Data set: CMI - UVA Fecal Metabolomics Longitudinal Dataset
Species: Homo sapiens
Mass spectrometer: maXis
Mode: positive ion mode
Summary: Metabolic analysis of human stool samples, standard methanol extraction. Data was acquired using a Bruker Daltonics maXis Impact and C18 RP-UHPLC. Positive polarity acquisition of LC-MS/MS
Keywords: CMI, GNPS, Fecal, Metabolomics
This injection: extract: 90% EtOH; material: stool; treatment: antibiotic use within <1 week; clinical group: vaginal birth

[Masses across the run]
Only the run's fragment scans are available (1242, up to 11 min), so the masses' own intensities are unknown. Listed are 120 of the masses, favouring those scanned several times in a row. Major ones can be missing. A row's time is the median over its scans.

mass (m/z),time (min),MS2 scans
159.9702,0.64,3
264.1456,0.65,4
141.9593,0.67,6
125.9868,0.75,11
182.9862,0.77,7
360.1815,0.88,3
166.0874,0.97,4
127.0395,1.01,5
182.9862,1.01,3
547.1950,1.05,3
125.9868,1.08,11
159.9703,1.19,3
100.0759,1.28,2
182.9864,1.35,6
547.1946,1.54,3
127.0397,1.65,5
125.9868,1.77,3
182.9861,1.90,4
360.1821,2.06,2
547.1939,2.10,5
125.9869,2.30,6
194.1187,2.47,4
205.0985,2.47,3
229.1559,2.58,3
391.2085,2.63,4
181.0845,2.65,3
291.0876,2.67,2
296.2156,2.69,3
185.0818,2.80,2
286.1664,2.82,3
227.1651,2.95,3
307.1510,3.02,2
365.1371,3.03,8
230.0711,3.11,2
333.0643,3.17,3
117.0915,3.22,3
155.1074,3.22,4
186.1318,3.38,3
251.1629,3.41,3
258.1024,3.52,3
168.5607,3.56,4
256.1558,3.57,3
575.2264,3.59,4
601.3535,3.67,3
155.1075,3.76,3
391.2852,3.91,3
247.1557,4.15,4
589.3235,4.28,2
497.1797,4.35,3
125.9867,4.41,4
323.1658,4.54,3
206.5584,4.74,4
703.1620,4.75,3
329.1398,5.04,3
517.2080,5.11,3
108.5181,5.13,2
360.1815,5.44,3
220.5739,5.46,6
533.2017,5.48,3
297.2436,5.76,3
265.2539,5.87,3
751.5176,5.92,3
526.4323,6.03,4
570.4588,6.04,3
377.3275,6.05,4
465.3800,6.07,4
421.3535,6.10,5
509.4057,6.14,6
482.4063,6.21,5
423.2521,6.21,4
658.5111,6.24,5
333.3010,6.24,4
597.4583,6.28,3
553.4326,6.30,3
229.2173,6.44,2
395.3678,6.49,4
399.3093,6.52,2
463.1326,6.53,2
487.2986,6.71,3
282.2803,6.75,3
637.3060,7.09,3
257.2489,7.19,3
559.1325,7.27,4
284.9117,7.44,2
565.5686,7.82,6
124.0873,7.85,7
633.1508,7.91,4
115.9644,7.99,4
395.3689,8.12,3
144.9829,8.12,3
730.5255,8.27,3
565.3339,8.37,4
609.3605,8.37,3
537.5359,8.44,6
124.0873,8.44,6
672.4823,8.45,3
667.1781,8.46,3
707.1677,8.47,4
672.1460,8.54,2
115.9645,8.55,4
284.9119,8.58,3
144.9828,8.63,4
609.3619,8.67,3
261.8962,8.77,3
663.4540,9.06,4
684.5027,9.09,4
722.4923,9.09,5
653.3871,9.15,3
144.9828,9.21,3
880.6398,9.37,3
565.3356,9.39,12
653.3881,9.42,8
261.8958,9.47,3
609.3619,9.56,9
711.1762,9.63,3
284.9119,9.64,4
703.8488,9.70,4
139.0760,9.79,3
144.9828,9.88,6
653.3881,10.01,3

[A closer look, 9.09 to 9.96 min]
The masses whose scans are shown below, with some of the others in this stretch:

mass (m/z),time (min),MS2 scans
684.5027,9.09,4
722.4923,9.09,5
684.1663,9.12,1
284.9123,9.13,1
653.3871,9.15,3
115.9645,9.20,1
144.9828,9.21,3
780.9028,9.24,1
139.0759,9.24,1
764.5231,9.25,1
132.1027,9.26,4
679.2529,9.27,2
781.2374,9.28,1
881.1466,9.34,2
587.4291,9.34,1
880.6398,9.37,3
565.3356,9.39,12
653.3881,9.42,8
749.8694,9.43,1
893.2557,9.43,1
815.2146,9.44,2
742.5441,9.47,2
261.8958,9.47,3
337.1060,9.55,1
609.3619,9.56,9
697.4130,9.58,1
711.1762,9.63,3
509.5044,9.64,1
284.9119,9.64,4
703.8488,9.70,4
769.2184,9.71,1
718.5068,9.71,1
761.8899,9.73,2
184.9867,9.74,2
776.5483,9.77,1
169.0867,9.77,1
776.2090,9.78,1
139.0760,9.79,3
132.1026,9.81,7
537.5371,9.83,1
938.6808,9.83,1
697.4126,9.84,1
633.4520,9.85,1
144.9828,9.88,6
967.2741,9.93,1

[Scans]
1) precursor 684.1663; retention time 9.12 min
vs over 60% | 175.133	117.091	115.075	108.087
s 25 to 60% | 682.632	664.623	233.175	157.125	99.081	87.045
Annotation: By mass alone: 87.045 C4H7O2+.

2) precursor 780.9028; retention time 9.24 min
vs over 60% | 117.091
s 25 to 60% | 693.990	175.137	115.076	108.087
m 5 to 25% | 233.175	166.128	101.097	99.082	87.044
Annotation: By mass alone: 101.097 C6H13O+, 99.082 C6H11O+, 87.044 C4H7O2+.

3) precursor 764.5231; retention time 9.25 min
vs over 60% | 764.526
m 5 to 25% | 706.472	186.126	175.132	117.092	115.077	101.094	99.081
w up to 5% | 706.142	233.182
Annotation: By mass alone: 117.092 C6H13O2+, 99.081 C6H11O+.

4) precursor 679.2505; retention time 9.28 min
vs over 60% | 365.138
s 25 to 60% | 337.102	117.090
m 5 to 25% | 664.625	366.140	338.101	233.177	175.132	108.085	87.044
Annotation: Ion formula probably C36H35N6O8+. A better scan would help confirm this. (p = 0.71).
Peak formulas, by exact mass: 87.044 C4H7O2+; 338.101 C14H16N3O7+

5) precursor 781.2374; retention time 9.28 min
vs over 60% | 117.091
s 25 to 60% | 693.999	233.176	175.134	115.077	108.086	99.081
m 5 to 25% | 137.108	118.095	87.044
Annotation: By mass alone: 137.108 C8H13N2+, 87.044 C4H7O2+.

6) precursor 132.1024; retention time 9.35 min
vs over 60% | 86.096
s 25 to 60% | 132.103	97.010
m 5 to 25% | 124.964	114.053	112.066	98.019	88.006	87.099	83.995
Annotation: Ion C6H14NO2+, likely [M+H]+ of C6H13NO2; structure open.

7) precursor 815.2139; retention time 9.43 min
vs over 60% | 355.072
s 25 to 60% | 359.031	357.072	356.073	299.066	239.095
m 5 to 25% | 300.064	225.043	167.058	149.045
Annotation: Unknown.

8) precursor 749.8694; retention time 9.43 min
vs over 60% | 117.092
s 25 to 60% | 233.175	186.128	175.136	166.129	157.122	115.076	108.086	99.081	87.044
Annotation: By mass alone: 117.092 C6H13O2+, 99.081 C6H11O+, 87.044 C4H7O2+.

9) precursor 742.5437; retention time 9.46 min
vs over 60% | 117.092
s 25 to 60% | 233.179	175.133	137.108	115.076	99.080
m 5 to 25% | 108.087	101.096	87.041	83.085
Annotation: By mass alone: 137.108 C8H13N2+.

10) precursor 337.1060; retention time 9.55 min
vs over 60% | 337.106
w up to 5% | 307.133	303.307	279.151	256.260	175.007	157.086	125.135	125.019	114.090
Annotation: Ion formula probably C18H18NaO5+. A better scan would help confirm this.

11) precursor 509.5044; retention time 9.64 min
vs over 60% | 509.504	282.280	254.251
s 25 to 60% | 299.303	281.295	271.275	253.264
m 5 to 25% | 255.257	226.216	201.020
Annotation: Ion C32H65N2O2+, likely [M+H]+ of C32H64N2O2; structure open. (p = 0.88). Class: Fatty Acyls. A better scan would help confirm this.
Possible structures for C32H64N2O2 [M+H]+ (probability): N-[2-(tetradecanoylamino)ethyl]hexadecanamide, CCCCCCCCCCCCCCCC(=O)NCCNC(=O)CCCCCCCCCCCCC (0.45); other (0.55)
Peak formulas, by exact mass: 226.216 C14H28NO+; 253.264 C16H33N2+; 271.275 C16H35N2O+; 281.295 C18H37N2+; 282.280 C18H36NO+; 509.504 C32H65N2O2+ precursor

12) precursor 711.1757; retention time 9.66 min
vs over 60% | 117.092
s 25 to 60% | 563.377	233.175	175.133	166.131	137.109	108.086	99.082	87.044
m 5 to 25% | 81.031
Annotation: By mass alone: 137.109 C8H13N2+, 117.092 C6H13O2+, 99.082 C6H11O+, 87.044 C4H7O2+.

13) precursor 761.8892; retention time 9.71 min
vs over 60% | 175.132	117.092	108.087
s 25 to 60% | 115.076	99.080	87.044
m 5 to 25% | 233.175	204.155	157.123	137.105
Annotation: By mass alone: 117.092 C6H13O2+, 87.044 C4H7O2+.

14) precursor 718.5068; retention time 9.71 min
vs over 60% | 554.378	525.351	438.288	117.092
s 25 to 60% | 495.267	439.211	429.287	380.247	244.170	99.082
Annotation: By mass alone: 117.092 C6H13O2+, 99.082 C6H11O+.

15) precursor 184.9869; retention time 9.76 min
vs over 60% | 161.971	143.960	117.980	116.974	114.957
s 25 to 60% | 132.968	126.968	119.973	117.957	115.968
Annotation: Likely inorganic or metal-containing ion. A better scan would help confirm this. (p = 0.75)

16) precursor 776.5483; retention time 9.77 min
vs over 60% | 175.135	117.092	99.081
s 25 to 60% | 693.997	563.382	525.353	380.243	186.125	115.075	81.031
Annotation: By mass alone: 99.081 C6H11O+.

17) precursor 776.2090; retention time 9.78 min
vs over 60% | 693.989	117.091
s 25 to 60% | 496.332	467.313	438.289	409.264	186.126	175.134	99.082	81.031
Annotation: By mass alone: 99.082 C6H11O+.

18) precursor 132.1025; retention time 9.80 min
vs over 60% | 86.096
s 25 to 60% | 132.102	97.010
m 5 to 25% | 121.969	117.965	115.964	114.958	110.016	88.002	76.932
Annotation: Tentatively Leucine, CC(C)CC(N)C(=O)O or a related isomer (C6H13NO2, [M+H]+). (p = 0.64). Class: Carboxylic acids and derivatives. A better scan would help confirm this.
Peak formulas, by exact mass: 86.096 C5H12N+ loss of CH2O2; 132.102 C6H14NO2+ precursor

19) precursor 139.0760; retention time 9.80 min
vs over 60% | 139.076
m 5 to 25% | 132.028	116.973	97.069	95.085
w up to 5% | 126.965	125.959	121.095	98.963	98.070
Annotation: Ion formula probably C8H11O2+. A better scan would help confirm this.

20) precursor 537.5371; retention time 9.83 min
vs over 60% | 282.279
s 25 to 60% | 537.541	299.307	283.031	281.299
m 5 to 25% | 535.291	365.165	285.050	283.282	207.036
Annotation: Ion formula probably C34H69N2O2+.

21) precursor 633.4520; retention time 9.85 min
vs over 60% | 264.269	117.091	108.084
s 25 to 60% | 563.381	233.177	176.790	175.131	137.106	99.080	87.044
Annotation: By mass alone: 87.044 C4H7O2+.

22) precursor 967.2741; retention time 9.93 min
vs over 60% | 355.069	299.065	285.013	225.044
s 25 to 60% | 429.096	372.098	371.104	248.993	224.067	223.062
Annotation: Likely siloxane background ion. A better scan would help confirm this. (p = 0.93)

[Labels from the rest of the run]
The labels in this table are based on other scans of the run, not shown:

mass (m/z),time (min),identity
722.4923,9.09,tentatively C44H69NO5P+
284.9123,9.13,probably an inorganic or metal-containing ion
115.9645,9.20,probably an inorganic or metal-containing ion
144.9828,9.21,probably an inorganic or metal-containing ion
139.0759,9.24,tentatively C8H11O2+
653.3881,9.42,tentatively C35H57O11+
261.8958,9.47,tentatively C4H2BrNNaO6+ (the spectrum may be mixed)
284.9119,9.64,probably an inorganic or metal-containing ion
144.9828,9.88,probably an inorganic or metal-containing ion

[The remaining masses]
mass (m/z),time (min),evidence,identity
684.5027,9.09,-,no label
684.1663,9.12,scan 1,no label
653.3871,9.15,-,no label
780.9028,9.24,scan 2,no label
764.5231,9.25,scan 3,no label
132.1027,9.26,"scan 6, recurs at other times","probably C6H13NO2 [M+H]+ (perhaps background, or a peak's tail)"
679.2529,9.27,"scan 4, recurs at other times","tentatively C36H35N6O8+ (perhaps background, or a peak's tail)"
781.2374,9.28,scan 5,no label
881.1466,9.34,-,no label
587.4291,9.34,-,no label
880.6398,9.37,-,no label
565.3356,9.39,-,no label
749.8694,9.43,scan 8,no label
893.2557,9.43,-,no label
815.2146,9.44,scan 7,no label
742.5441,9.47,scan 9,no label
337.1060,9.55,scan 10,tentatively C18H18NaO5+
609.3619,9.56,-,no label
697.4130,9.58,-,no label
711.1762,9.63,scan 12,no label
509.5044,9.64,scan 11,probably C32H64N2O2 [M+H]+
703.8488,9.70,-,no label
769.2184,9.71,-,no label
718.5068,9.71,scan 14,no label
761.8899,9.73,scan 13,no label
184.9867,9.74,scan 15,probably an inorganic or metal-containing ion
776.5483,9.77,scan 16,no label
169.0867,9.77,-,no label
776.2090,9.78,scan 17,no label
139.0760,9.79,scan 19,tentatively C8H11O2+
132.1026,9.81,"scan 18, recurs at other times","tentatively Leucine or an isomer, C6H13NO2 [M+H]+ (perhaps background, or a peak's tail)"
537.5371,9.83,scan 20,tentatively C34H69N2O2+
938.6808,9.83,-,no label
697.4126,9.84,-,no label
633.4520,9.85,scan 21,no label
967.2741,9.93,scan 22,probably a siloxane background ion